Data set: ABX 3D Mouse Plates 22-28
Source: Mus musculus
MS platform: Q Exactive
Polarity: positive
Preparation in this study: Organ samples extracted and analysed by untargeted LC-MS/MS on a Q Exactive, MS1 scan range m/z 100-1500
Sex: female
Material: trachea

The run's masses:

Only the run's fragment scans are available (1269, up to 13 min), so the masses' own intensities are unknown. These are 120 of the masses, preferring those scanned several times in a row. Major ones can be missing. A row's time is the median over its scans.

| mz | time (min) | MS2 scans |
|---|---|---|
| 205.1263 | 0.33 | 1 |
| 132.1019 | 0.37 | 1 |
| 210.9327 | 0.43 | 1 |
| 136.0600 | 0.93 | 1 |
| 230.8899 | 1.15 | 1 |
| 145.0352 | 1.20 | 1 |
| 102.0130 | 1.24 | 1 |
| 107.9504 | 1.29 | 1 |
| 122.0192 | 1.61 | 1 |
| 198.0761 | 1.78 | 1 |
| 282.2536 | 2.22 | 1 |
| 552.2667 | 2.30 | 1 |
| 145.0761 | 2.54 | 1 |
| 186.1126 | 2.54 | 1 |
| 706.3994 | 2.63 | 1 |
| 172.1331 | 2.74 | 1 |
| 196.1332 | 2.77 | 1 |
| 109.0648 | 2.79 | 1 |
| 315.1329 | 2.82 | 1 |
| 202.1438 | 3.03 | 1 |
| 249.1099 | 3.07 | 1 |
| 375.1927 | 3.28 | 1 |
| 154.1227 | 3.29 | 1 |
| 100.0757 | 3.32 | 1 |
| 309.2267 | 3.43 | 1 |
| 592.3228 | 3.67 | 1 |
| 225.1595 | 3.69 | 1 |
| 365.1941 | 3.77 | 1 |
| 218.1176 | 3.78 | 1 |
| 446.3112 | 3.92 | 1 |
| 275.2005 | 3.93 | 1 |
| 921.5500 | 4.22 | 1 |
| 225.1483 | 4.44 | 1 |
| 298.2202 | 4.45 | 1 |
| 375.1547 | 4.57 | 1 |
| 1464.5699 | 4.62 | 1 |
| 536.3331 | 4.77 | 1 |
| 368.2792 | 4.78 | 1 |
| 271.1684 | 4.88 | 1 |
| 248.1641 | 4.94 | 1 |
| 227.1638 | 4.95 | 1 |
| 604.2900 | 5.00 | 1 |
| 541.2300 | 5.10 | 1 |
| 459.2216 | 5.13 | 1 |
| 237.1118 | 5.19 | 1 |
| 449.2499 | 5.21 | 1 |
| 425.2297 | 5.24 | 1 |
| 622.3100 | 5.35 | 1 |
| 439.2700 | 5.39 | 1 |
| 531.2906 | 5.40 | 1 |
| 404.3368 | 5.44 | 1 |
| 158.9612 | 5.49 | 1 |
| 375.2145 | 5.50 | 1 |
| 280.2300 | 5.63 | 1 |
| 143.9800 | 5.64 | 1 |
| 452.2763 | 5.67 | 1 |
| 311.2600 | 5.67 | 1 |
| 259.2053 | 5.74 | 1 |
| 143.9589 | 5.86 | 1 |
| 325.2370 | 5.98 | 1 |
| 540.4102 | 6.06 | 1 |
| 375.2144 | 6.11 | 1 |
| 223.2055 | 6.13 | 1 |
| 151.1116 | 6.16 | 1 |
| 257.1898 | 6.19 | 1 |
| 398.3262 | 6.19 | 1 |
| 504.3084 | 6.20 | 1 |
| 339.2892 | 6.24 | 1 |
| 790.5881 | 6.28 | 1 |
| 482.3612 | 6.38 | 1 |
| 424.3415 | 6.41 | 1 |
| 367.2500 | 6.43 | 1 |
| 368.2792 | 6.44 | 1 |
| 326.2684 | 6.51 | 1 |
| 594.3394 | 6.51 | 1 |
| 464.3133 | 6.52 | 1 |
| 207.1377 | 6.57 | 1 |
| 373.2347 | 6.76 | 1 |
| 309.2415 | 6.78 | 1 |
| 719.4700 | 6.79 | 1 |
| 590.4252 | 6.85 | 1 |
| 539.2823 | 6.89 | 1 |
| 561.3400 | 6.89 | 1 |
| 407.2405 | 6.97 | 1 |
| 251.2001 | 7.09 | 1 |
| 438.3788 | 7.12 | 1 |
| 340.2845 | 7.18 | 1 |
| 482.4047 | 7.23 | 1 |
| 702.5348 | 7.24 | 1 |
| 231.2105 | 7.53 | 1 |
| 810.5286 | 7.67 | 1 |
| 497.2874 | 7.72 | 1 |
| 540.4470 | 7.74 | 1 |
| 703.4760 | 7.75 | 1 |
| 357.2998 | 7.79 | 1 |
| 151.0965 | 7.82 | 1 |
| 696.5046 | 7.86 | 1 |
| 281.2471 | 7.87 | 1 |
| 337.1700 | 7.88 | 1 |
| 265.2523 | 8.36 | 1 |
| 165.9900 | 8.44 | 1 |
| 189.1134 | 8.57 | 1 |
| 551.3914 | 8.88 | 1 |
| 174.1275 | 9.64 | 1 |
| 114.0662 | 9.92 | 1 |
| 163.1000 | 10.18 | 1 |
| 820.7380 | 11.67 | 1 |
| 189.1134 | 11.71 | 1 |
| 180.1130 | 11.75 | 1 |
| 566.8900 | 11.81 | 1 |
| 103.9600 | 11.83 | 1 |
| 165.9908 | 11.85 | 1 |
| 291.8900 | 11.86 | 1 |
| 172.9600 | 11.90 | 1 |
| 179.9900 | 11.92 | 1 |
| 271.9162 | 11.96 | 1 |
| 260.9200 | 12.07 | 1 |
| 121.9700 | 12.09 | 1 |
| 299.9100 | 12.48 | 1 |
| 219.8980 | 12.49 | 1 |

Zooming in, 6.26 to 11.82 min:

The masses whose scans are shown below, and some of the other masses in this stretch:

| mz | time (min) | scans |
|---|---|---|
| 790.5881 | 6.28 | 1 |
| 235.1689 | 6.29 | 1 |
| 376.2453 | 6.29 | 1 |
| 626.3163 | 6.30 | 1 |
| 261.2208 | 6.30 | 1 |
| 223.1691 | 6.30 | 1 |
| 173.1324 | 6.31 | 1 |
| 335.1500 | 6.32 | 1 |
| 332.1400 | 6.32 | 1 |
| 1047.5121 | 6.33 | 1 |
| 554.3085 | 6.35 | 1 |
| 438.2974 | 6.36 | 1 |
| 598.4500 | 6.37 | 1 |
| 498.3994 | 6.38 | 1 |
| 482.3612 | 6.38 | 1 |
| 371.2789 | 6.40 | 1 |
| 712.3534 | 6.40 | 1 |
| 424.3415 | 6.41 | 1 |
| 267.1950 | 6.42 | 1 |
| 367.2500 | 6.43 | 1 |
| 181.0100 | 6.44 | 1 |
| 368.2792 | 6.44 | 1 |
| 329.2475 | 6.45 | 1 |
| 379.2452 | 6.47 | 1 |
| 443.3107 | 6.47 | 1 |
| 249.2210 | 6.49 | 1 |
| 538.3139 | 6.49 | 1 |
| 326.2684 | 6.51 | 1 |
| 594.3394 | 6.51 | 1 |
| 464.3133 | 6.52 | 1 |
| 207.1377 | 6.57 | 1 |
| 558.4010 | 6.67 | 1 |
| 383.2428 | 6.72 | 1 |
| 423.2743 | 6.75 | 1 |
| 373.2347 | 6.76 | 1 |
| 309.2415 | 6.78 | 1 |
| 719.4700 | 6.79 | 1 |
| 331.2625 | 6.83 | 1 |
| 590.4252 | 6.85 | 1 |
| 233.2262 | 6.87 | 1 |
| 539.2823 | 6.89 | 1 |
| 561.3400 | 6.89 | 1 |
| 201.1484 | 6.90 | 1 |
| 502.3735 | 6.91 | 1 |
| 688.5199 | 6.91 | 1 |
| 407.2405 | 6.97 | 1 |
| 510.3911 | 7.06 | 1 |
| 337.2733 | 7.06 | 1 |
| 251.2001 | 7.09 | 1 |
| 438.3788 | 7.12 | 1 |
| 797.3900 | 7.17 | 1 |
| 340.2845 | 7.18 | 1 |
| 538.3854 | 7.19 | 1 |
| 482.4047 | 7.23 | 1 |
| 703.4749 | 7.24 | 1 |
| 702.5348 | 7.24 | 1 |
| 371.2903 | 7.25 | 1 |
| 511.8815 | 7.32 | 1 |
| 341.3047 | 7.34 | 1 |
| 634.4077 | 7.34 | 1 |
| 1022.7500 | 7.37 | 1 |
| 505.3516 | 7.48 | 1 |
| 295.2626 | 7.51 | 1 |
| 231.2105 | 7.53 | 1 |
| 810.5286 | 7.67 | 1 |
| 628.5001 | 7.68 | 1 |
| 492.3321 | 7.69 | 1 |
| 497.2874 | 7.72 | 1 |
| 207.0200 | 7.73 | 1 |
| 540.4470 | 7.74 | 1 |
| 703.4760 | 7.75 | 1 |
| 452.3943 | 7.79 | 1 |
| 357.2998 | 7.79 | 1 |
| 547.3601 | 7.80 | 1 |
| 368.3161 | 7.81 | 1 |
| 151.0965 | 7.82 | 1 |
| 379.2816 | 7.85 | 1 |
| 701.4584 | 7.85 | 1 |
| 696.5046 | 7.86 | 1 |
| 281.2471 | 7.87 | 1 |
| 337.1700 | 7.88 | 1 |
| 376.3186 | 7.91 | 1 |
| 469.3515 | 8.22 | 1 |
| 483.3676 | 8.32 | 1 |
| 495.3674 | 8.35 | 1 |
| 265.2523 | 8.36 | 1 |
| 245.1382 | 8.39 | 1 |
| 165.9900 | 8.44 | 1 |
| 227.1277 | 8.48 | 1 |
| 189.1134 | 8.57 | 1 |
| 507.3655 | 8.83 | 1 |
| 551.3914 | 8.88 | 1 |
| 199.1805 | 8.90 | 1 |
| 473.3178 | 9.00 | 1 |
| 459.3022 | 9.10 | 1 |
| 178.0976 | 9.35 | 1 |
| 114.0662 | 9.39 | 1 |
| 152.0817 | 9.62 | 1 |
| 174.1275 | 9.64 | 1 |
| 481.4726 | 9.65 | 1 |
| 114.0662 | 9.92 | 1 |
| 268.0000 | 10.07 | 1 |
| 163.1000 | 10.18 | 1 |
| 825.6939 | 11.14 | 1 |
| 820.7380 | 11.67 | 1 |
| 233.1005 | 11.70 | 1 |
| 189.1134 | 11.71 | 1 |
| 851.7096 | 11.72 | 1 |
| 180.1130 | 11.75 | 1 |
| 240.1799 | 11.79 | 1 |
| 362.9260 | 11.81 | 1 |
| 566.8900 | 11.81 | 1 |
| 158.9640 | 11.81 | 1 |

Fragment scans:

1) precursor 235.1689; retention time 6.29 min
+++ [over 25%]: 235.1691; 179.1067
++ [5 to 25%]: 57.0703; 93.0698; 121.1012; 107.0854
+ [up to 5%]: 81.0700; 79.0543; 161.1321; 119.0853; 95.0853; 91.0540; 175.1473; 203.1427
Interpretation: The ion is C15H23O2+. A better scan would help confirm this.
Peak formulas, by exact mass: 235.1691: precursor | 203.1427: C14H19O+ | 179.1067: C11H15O2+ | 175.1473: C13H19+ | 161.1321: C12H17+ | 121.1012: C9H13+ | 119.0853: C9H11+ | 107.0854: C8H11+ | 95.0853: C7H11+ | 93.0698: C7H9+ | 91.0540: C7H7+ | 81.0700: C6H9+ | 79.0543: C6H7+ | 57.0703: C4H9+
Candidates for C15H22O2 [M+H]+, with the chance of each: 3,5-Ditert-butyl-4-hydroxybenzaldehyde, CC(C)(C)c1cc(C=O)cc(C(C)(C)C)c1O: 11% | 3,5-Di-tert-butylsalicylaldehyde, CC(C)(C)c1cc(C=O)c(O)c(C(C)(C)C)c1: 3% | none of these: 86%

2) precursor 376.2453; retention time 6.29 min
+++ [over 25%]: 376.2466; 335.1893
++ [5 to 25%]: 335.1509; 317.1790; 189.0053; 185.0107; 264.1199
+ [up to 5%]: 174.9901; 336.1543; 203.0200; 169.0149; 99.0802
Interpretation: Best ion formula, uncertain: C20H35NNaO4+. This ion alone may not settle the call.

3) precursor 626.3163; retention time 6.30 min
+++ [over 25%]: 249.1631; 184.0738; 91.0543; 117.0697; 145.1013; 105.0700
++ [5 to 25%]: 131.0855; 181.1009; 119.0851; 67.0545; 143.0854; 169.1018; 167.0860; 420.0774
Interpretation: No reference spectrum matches. No formula scored well. Low-mass fragments fit 169.1018 C13H13+, 145.1013 C11H13+, 143.0854 C11H11+, 131.0855 C10H11+, 119.0851 C9H11+, 117.0697 C9H9+, 105.0700 C8H9+, 91.0543 C7H7+, 67.0545 C5H7+. Commonly read as 91.0543 (benzyl or tropylium), though other structures fit.

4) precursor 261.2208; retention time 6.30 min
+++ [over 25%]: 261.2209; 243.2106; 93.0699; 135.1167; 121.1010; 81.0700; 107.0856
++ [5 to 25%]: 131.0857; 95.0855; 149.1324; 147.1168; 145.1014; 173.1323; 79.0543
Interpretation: A weak lead: FA 18:3, C18H30O2, [M+H-H2O]+.
Peak formulas, by exact mass: 261.2209: precursor | 243.2106: C18H27+ | 173.1323: C13H17+ | 149.1324: C11H17+ | 147.1168: C11H15+ | 145.1014: C11H13+ | 135.1167: C10H15+ | 131.0857: C10H11+ | 121.1010: C9H13+ | 107.0856: C8H11+ | 95.0855: C7H11+ | 93.0699: C7H9+ | 81.0700: C6H9+ | 79.0543: C6H7+

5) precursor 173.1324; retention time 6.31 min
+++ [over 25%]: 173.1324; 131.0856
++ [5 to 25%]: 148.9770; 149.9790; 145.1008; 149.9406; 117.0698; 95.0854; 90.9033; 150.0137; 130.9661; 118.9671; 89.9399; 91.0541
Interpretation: Best ion formula, uncertain: C13H17+.

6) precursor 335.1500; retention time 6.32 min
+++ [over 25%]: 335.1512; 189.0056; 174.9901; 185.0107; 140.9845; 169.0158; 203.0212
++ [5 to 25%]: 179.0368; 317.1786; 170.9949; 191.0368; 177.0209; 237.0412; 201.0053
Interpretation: Probably not a sample metabolite as such: nickel adduct ion, NiC16H27N3O+.

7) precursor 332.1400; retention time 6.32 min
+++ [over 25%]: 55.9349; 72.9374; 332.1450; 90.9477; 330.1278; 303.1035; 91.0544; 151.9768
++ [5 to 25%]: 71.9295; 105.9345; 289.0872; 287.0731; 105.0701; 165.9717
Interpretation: Probably not a sample metabolite as such: iron adduct ion, FeC14H27N3ONa+.

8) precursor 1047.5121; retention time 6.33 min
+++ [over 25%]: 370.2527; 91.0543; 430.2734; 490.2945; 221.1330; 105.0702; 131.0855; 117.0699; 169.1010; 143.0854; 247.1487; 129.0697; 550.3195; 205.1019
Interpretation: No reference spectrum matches. No formula scored well. Low-mass fragments fit 169.1010 C13H13+, 143.0854 C11H11+, 131.0855 C10H11+, 129.0697 C10H9+, 117.0699 C9H9+, 105.0702 C8H9+, 91.0543 C7H7+. Commonly read as 91.0543 (benzyl or tropylium), though other structures fit.

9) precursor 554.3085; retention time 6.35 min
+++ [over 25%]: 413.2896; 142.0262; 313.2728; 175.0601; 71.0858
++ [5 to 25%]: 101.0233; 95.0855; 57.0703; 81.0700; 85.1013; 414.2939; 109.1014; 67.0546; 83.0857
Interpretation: Probably PE 20:1;O2, C25H48NO10P, as [M+H]+.
Peak formulas, by exact mass: 413.2896: C23H41O6+ | 313.2728: C19H37O3+ | 175.0601: C7H11O5+ | 142.0262: C2H9NO4P+ | 109.1014: C8H13+ | 101.0233: C4H5O3+ | 95.0855: C7H11+ | 85.1013: C6H13+ | 83.0857: C6H11+ | 81.0700: C6H9+ | 71.0858: C5H11+ | 67.0546: C5H7+ | 57.0703: C4H9+

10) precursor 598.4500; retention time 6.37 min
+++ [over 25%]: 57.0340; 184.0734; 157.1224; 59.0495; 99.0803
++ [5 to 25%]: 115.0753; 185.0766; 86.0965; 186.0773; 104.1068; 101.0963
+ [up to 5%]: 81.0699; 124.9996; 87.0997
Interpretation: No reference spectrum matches. No formula scored well. Low-mass fragments fit 157.1224 C9H17O2+, 115.0753 C6H11O2+, 104.1068 C5H14NO+, 101.0963 C6H13O+, 99.0803 C6H11O+, 86.0965 C5H12N+, 59.0495 C3H7O+, 57.0340 C3H5O+.

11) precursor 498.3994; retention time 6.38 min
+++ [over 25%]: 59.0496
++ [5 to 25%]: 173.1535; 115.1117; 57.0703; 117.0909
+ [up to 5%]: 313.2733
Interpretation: Ion C25H56NO8+, likely [M+NH4]+ of C25H52O8; structure open. Likely class: Organooxygen compounds. A better scan would help confirm this.
Peak formulas, by exact mass: 173.1535: C10H21O2+ | 117.0909: C6H13O2+ | 115.1117: C7H15O+ | 59.0496: C3H7O+ | 57.0703: C4H9+
Candidates for C25H52O8 [M+NH4]+, with the chance of each: CCCCOCC(C)OCC(C)OCC(C)OCC(C)OCC(C)OCC(C)OCC(C)O: 23% | CCCCOC(C)COC(C)COC(C)COC(C)COC(C)COC(C)COC(C)CO: 6% | none of these: 71%

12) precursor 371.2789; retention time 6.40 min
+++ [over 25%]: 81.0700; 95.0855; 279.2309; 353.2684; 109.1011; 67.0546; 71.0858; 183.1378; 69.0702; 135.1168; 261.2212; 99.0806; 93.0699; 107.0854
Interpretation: Ion C21H39O5+, likely [M+H]+ of C21H38O5; structure open.
Peak formulas, by exact mass: 353.2684: C21H37O4+ | 279.2309: C18H31O2+ | 261.2212: C18H29O+ | 183.1378: C11H19O2+ | 135.1168: C10H15+ | 109.1011: C8H13+ | 107.0854: C8H11+ | 99.0806: C6H11O+ | 95.0855: C7H11+ | 93.0699: C7H9+ | 81.0700: C6H9+ | 71.0858: C5H11+ | 69.0702: C5H9+ | 67.0546: C5H7+

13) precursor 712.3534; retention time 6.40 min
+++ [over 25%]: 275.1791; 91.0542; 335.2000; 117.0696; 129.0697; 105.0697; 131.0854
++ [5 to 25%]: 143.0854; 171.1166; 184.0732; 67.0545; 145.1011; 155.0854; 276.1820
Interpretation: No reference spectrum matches. Ranked ion formulas (unconfirmed): C35H54NO14+ 0.59. The first would be C35H50O14 as [M+NH4]+. If C35H54NO14+: peaks explained: 335.2000 C23H27O2+, 275.1791 C21H23+, 171.1166 C13H15+, 155.0854 C12H11+, 145.1011 C11H13+, 143.0854 C11H11+, 131.0854 C10H11+, 129.0697 C10H9+, 117.0696 C9H9+, 105.0697 C8H9+, 91.0542 C7H7+, 67.0545 C5H7+.

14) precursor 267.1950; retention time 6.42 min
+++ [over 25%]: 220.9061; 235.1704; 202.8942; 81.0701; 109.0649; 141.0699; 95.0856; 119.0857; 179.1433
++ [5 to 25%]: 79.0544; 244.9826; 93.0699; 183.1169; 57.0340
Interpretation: Ion C16H27O3+, likely [M+H]+ of C16H26O3; structure open.
Peak formulas, by exact mass: 183.1169: C14H15+ | 179.1433: C12H19O+ | 141.0699: C11H9+ | 119.0857: C9H11+ | 109.0649: C7H9O+ | 95.0856: C7H11+ | 93.0699: C7H9+ | 81.0701: C6H9+ | 79.0544: C6H7+ | 57.0340: C3H5O+

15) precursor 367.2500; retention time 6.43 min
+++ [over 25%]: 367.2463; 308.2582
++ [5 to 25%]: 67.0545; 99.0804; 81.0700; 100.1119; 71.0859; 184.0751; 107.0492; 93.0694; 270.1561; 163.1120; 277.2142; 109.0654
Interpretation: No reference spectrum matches. No formula scored well. Low-mass fragments fit 163.1120 C11H15O+, 109.0654 C7H9O+, 107.0492 C7H7O+, 100.1119 C6H14N+, 99.0804 C6H11O+, 93.0694 C7H9+, 81.0700 C6H9+, 71.0859 C5H11+, 67.0545 C5H7+.

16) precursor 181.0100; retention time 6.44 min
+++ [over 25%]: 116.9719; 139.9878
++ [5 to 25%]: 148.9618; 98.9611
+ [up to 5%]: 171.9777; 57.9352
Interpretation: Likely inorganic or metal-containing ion.

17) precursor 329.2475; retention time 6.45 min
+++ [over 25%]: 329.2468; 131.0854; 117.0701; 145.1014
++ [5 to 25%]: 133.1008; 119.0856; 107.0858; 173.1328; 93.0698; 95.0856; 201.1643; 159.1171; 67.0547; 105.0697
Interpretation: Probably FA 22:5;O, C22H34O3, as [M+H-H2O]+.
Peak formulas, by exact mass: 329.2468: precursor | 201.1643: C15H21+ | 173.1328: C13H17+ | 159.1171: C12H15+ | 145.1014: C11H13+ | 133.1008: C10H13+ | 131.0854: C10H11+ | 119.0856: C9H11+ | 117.0701: C9H9+ | 107.0858: C8H11+ | 105.0697: C8H9+ | 95.0856: C7H11+ | 93.0698: C7H9+ | 67.0547: C5H7+

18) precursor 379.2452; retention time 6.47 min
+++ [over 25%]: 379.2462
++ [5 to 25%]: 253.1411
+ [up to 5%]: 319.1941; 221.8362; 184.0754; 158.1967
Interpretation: Best ion formula, uncertain: C20H36NaO5+.
Peak formulas, by exact mass: 379.2462: precursor | 253.1411: C12H22NaO4+

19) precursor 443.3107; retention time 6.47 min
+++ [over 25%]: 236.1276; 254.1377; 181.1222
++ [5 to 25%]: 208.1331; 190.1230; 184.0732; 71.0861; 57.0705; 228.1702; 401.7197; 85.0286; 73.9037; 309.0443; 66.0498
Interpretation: Best ion formula, uncertain: C23H43N2O6+. This ion alone may not settle the call.
Peak formulas, by exact mass: 254.1377: C13H20NO4+ | 236.1276: C13H18NO3+ | 208.1331: C12H18NO2+ | 190.1230: C12H16NO+ | 181.1222: C11H17O2+ | 85.0286: C4H5O2+ | 71.0861: C5H11+ | 57.0705: C4H9+

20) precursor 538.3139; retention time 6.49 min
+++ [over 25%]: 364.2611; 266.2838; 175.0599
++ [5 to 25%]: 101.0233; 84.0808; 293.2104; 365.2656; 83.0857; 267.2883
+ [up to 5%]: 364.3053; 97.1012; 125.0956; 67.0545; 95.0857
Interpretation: A weak lead: PE O-20:2;O2, C25H48NO9P, [M+H]+.
Peak formulas, by exact mass: 364.3053: C19H42NO5+ | 364.2611: C18H39NO4P+ | 293.2104: C18H29O3+ | 266.2838: C18H36N+ | 175.0599: C7H11O5+ | 125.0956: C8H13O+ | 101.0233: C4H5O3+ | 97.1012: C7H13+ | 84.0808: C5H10N+ | 83.0857: C6H11+ | 67.0545: C5H7+

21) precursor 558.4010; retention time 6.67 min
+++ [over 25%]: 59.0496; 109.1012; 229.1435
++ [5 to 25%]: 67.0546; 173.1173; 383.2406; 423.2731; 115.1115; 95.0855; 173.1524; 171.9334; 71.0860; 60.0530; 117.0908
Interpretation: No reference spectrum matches. No formula scored well. Low-mass fragments fit 173.1173 C9H17O3+, 117.0908 C6H13O2+, 115.1115 C7H15O+, 109.1012 C8H13+, 95.0855 C7H11+, 71.0860 C5H11+, 67.0546 C5H7+, 59.0496 C3H7O+.

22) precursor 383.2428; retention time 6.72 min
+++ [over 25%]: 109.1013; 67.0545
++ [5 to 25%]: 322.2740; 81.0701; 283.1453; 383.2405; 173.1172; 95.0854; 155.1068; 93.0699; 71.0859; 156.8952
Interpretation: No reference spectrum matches. Ranked ion formulas (unconfirmed): C21H35O6+ 0.76. If C21H35O6+: assigned product ions: 173.1172 C9H17O3+, 155.1068 C9H15O2+, 109.1013 C8H13+, 95.0854 C7H11+, 93.0699 C7H9+, 81.0701 C6H9+, 71.0859 C5H11+, 67.0545 C5H7+.

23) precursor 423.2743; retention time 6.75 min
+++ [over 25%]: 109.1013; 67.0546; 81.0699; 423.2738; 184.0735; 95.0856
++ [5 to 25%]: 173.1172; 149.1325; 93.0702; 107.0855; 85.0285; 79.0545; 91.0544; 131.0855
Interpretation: The ion is C24H39O6+. Likely class: Fatty Acyls.
Peak formulas, by exact mass: 423.2738: precursor | 173.1172: C9H17O3+ | 149.1325: C11H17+ | 131.0855: C10H11+ | 109.1013: C8H13+ | 107.0855: C8H11+ | 95.0856: C7H11+ | 93.0702: C7H9+ | 91.0544: C7H7+ | 85.0285: C4H5O2+ | 81.0699: C6H9+ | 79.0545: C6H7+ | 67.0546: C5H7+

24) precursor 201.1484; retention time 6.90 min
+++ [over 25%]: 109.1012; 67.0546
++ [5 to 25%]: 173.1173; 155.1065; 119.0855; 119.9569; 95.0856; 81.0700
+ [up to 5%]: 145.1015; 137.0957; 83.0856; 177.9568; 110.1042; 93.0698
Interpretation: Ion C11H21O3+, likely [M+H]+ of C11H20O3; structure open.
Peak formulas, by exact mass: 173.1173: C9H17O3+ | 155.1065: C9H15O2+ | 119.0855: C9H11+ | 109.1012: C8H13+ | 95.0856: C7H11+ | 81.0700: C6H9+ | 67.0546: C5H7+
Candidates for C11H20O3 [M+H]+, with the chance of each: Ethyl 9-oxononanoate, CCOC(=O)CCCCCCCC=O: 10% | none of these: 90%

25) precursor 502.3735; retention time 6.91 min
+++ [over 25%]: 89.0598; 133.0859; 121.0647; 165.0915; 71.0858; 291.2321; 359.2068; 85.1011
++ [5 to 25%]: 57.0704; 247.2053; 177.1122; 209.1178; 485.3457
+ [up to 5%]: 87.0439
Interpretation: The ion is C27H52NO7+.
Peak formulas, by exact mass: 485.3457: C27H49O7+ | 359.2068: C18H31O7+ | 247.2053: C17H27O+ | 209.1178: C12H17O3+ | 165.0915: C10H13O2+ | 121.0647: C8H9O+ | 87.0439: C4H7O2+ | 85.1011: C6H13+ | 71.0858: C5H11+ | 57.0704: C4H9+

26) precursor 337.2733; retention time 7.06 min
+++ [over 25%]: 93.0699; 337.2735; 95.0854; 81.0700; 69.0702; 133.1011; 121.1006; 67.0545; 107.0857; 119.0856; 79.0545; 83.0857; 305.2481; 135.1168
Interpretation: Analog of FA 18:2; mass difference +56.0262, +C3H4O. Ion C21H37O3+, neutral C21H36O3. The scaffold is a hypothesis.
Peak formulas, by exact mass: 337.2735: precursor | 135.1168: C10H15+ | 133.1011: C10H13+ | 121.1006: C9H13+ | 119.0856: C9H11+ | 107.0857: C8H11+ | 95.0854: C7H11+ | 93.0699: C7H9+ | 83.0857: C6H11+ | 81.0700: C6H9+ | 79.0545: C6H7+ | 69.0702: C5H9+ | 67.0545: C5H7+

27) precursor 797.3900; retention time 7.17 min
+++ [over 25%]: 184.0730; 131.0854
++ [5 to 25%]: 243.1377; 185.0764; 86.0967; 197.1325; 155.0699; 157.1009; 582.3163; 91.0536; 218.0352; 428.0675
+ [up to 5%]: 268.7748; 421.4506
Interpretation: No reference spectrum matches. No formula scored well. Low-mass fragments fit 157.1009 C12H13+, 131.0854 C10H11+, 91.0536 C7H7+, 86.0967 C5H12N+.

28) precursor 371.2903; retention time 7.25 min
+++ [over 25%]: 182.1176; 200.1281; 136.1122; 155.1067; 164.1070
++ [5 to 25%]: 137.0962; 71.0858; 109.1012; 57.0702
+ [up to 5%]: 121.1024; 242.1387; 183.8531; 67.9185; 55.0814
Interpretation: Ion C20H39N2O4+, likely [M+NH4]+ of C20H35NO4; structure open. Likely class: Fatty Acyls.
Peak formulas, by exact mass: 242.1387: C12H20NO4+ | 200.1281: C10H18NO3+ | 182.1176: C10H16NO2+ | 164.1070: C10H14NO+ | 155.1067: C9H15O2+ | 137.0962: C9H13O+ | 136.1122: C9H14N+ | 109.1012: C8H13+ | 71.0858: C5H11+ | 57.0702: C4H9+

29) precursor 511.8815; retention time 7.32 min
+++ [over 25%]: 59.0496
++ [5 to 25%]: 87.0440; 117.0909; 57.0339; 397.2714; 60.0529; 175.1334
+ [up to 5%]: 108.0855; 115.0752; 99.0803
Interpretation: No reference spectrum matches. No formula scored well. Low-mass fragments fit 117.0909 C6H13O2+, 87.0440 C4H7O2+, 59.0496 C3H7O+, 57.0339 C3H5O+.

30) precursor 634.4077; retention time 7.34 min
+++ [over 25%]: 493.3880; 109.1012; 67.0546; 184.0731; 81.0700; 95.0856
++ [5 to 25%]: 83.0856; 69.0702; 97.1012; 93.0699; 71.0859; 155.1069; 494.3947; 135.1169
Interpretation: The ion is C32H61NO9P+. Likely class: Glycerophospholipids.
Peak formulas, by exact mass: 493.3880: C30H53O5+ | 184.0731: C5H15NO4P+ | 155.1069: C9H15O2+ | 135.1169: C10H15+ | 109.1012: C8H13+ | 97.1012: C7H13+ | 95.0856: C7H11+ | 93.0699: C7H9+ | 83.0856: C6H11+ | 81.0700: C6H9+ | 71.0859: C5H11+ | 69.0702: C5H9+ | 67.0546: C5H7+

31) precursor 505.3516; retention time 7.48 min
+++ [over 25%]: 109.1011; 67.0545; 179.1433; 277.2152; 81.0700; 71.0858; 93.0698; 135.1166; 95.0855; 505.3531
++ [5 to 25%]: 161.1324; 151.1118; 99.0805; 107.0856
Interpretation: The ion is C30H49O6+.
Peak formulas, by exact mass: 505.3531: precursor | 277.2152: C18H29O2+ | 179.1433: C12H19O+ | 161.1324: C12H17+ | 151.1118: C10H15O+ | 135.1166: C10H15+ | 109.1011: C8H13+ | 107.0856: C8H11+ | 99.0805: C6H11O+ | 95.0855: C7H11+ | 93.0698: C7H9+ | 81.0700: C6H9+ | 71.0858: C5H11+ | 67.0545: C5H7+

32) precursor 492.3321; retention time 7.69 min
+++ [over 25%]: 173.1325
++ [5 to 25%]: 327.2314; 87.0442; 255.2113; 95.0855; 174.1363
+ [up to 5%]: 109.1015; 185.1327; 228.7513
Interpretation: Ion C28H46NO6+, likely [M+NH4]+ of C28H42O6; structure open. Likely class: Prenol lipids.
Peak formulas, by exact mass: 327.2314: C22H31O2+ | 255.2113: C19H27+ | 185.1327: C14H17+ | 173.1325: C13H17+ | 109.1015: C8H13+ | 95.0855: C7H11+ | 87.0442: C4H7O2+
Candidates for C28H42O6 [M+NH4]+, with the chance of each: CC(=O)OCCOCCOCCOC(=O)C1(C)CCCC2(C)c3ccc(C(C)C)cc3CCC12 (in silico): 21% | none of these: 79%

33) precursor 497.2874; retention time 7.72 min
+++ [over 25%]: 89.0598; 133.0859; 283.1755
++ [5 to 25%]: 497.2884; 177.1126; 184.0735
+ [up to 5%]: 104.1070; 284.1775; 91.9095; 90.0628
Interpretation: Elutes with scan 32, and the two masses fit one molecule, C28H42O6, as [M+NH4]+ there and [M+Na]+ here. So this ion is probably C28H42NaO6+.

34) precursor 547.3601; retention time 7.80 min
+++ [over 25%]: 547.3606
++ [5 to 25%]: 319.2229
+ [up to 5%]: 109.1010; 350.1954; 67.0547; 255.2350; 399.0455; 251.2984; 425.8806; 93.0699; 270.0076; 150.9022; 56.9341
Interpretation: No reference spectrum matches. No formula scored well. Low-mass fragments fit 109.1010 C8H13+, 93.0699 C7H9+, 67.0547 C5H7+.

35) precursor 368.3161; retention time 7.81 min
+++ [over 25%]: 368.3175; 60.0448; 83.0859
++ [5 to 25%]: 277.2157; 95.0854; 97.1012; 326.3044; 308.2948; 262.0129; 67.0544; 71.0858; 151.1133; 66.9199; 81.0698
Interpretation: The ion is C22H42NO3+.
Peak formulas, by exact mass: 368.3175: precursor | 326.3044: C20H40NO2+ | 308.2948: C20H38NO+ | 97.1012: C7H13+ | 95.0854: C7H11+ | 83.0859: C6H11+ | 81.0698: C6H9+ | 71.0858: C5H11+ | 67.0544: C5H7+ | 60.0448: C2H6NO+

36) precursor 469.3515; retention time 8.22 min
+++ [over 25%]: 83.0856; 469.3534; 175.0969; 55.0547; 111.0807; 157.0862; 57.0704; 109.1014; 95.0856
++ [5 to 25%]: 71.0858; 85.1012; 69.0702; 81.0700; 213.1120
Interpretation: Best ion formula, uncertain: C27H49O6+.
Peak formulas, by exact mass: 469.3534: precursor | 213.1120: C11H17O4+ | 175.0969: C8H15O4+ | 157.0862: C8H13O3+ | 111.0807: C7H11O+ | 109.1014: C8H13+ | 95.0856: C7H11+ | 85.1012: C6H13+ | 83.0856: C6H11+ | 81.0700: C6H9+ | 71.0858: C5H11+ | 69.0702: C5H9+ | 57.0704: C4H9+ | 55.0547: C4H7+

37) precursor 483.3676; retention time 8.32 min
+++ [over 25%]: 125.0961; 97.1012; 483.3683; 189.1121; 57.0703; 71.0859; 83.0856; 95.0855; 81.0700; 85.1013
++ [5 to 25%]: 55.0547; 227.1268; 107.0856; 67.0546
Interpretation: Best ion formula, uncertain: C28H51O6+. This ion alone may not settle the call.
Peak formulas, by exact mass: 483.3683: precursor | 227.1268: C12H19O4+ | 189.1121: C9H17O4+ | 125.0961: C8H13O+ | 107.0856: C8H11+ | 97.1012: C7H13+ | 95.0855: C7H11+ | 85.1013: C6H13+ | 83.0856: C6H11+ | 81.0700: C6H9+ | 71.0859: C5H11+ | 67.0546: C5H7+ | 57.0703: C4H9+ | 55.0547: C4H7+

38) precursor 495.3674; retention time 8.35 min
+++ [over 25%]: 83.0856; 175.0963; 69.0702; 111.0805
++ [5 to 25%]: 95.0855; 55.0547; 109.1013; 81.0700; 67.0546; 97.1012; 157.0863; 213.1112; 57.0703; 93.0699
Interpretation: Ion C29H51O6+; neutral C29H50O6, RDBE 5; structure open.
Peak formulas, by exact mass: 213.1112: C11H17O4+ | 175.0963: C8H15O4+ | 157.0863: C8H13O3+ | 111.0805: C7H11O+ | 109.1013: C8H13+ | 97.1012: C7H13+ | 95.0855: C7H11+ | 93.0699: C7H9+ | 83.0856: C6H11+ | 81.0700: C6H9+ | 69.0702: C5H9+ | 67.0546: C5H7+ | 57.0703: C4H9+ | 55.0547: C4H7+

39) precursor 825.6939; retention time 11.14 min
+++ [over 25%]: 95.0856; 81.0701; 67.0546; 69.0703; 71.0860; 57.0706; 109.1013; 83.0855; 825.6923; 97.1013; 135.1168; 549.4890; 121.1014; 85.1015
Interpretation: Best ion formula, uncertain: C51H94NaO6+.
Peak formulas, by exact mass: 825.6923: precursor | 549.4890: C35H65O4+ | 135.1168: C10H15+ | 121.1014: C9H13+ | 109.1013: C8H13+ | 97.1013: C7H13+ | 95.0856: C7H11+ | 85.1015: C6H13+ | 83.0855: C6H11+ | 81.0701: C6H9+ | 71.0860: C5H11+ | 69.0703: C5H9+ | 67.0546: C5H7+ | 57.0706: C4H9+

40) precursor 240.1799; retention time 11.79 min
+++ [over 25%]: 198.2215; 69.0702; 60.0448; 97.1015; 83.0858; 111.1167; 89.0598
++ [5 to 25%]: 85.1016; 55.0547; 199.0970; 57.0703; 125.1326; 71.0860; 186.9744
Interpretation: Best ion formula, uncertain: C10H26NO5+.
Peak formulas, by exact mass: 125.1326: C9H17+ | 111.1167: C8H15+ | 97.1015: C7H13+ | 89.0598: C4H9O2+ | 85.1016: C6H13+ | 83.0858: C6H11+ | 71.0860: C5H11+ | 69.0702: C5H9+ | 57.0703: C4H9+ | 55.0547: C4H7+

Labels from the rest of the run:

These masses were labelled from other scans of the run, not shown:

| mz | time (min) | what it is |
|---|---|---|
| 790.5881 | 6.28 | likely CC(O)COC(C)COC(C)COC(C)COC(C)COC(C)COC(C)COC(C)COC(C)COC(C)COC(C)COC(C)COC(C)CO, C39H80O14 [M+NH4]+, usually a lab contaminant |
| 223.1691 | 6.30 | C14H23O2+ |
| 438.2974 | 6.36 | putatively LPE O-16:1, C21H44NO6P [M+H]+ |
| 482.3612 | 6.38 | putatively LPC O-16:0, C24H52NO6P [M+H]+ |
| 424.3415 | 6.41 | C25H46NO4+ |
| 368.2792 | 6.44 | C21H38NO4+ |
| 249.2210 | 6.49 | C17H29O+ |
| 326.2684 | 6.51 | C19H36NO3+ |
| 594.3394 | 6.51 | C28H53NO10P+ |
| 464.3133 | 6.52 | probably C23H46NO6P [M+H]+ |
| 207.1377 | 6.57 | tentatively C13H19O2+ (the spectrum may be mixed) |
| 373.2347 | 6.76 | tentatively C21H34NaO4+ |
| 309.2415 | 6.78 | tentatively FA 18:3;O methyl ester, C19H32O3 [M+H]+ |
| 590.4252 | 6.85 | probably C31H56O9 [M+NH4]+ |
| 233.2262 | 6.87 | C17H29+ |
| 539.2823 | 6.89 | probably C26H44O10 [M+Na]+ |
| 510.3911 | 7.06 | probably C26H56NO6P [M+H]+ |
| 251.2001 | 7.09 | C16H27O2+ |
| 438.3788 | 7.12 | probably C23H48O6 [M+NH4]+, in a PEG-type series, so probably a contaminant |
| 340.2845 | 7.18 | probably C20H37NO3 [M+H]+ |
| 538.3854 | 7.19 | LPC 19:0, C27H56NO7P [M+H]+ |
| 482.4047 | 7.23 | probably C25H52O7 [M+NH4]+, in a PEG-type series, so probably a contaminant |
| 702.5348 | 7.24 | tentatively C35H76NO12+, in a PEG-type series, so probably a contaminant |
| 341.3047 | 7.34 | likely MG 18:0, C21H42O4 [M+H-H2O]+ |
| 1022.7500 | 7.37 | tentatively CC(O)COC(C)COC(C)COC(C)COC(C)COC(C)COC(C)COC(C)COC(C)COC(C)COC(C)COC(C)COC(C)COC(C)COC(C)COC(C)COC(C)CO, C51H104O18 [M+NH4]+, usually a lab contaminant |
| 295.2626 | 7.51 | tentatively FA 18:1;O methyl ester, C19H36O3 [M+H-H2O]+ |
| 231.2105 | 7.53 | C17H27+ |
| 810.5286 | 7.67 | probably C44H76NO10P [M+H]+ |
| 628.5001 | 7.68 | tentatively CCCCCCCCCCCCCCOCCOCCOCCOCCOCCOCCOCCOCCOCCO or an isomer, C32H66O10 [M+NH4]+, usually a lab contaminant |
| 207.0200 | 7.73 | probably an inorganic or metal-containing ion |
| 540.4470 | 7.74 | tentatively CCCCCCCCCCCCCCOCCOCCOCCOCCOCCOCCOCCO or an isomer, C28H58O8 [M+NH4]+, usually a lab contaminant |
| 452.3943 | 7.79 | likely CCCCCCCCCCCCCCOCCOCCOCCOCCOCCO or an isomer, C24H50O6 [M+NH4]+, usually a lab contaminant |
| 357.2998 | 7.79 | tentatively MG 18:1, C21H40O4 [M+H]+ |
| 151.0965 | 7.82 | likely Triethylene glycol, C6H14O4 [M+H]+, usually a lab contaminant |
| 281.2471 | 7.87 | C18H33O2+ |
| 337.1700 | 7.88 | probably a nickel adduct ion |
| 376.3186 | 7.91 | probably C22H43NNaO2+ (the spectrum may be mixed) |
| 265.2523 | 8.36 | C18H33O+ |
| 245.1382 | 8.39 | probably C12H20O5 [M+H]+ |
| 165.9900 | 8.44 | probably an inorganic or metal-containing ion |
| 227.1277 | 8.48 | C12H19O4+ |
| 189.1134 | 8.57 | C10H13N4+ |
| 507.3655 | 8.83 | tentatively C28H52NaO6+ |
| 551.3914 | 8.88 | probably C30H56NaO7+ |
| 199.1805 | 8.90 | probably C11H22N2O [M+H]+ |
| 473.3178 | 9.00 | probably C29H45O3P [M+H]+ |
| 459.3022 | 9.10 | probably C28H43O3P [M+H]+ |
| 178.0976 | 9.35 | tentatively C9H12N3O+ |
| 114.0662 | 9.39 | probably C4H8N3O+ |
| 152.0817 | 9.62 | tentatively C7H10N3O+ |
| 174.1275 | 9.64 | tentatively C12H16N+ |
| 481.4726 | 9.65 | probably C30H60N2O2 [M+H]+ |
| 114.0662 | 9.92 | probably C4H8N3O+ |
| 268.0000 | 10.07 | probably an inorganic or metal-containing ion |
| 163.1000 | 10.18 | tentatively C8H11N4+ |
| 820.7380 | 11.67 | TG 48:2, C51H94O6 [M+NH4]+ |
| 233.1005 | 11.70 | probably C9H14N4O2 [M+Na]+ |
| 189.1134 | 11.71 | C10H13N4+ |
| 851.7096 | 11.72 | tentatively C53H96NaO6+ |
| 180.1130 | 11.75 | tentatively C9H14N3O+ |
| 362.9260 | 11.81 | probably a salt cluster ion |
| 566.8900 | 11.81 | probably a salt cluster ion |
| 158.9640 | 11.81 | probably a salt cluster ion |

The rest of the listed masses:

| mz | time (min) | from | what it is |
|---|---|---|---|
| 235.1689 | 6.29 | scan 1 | probably C15H23O2+ |
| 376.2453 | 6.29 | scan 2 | tentatively C20H35NNaO4+ |
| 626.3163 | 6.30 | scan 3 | no label |
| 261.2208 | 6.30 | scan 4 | tentatively FA 18:3, C18H30O2 [M+H-H2O]+ |
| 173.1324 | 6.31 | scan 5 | tentatively C13H17+ |
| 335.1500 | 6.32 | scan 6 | probably a nickel adduct ion |
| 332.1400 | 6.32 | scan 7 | probably an iron adduct ion |
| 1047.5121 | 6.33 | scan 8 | no label |
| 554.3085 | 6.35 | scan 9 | likely PE 20:1;O2, C25H48NO10P [M+H]+ |
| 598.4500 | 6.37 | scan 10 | no label |
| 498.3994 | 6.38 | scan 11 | probably C25H52O8 [M+NH4]+ |
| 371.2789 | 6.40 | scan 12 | probably C21H38O5 [M+H]+ |
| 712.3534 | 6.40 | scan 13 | no label |
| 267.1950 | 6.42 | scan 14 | probably C16H26O3 [M+H]+ |
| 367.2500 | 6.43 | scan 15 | no label |
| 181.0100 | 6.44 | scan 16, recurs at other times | probably an inorganic or metal-containing ion (perhaps background, or a peak's tail) |
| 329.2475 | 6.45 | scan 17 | likely FA 22:5;O, C22H34O3 [M+H-H2O]+ |
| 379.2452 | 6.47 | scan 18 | tentatively C20H36NaO5+ |
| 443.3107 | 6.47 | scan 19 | tentatively C23H43N2O6+ |
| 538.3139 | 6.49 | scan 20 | tentatively PE O-20:2;O2, C25H48NO9P [M+H]+ |
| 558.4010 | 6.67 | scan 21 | no label |
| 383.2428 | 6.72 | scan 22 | no label |
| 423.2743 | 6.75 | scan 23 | C24H39O6+ |
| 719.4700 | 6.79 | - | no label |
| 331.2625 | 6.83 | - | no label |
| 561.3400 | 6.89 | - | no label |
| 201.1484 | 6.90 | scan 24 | probably C11H20O3 [M+H]+ |
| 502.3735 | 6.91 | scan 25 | C27H52NO7+ |
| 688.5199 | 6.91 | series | probably an ethoxylated polymer, in a series with steps of C2H4O |
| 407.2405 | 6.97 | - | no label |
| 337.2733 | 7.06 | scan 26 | C21H37O3+ |
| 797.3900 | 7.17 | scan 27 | no label |
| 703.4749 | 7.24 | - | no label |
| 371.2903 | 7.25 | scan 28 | probably C20H35NO4 [M+NH4]+ |
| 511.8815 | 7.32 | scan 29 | no label |
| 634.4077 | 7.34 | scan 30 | C32H61NO9P+ |
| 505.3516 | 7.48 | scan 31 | C30H49O6+ |
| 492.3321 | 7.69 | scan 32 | probably C28H42O6 [M+NH4]+ |
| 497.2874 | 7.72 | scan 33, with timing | probably [M+Na]+ of the molecule that gives 492.3321 (C28H42O6) |
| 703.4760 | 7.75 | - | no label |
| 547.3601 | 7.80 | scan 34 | no label |
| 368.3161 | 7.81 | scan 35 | C22H42NO3+ |
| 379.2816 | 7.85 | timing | probably [M+Na]+ of the molecule that gives 357.2998 (tentatively MG 18:1) |
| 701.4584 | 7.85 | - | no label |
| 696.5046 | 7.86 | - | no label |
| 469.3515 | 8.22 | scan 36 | tentatively C27H49O6+ |
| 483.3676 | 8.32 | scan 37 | tentatively C28H51O6+ |
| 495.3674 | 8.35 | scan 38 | C29H51O6+ |
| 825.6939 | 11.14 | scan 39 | tentatively C51H94NaO6+ |
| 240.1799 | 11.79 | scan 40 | tentatively C10H26NO5+ |

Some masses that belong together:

- At 7.69 min, 2 masses probably come from one molecule, C28H42O6: 492.3321 [M+NH4]+ and 497.2874 [M+Na]+.
- At 7.79 min, 2 masses probably come from one molecule, tentatively MG 18:1 (C21H40O4): 357.2998 [M+H]+ and 379.2816 [M+Na]+.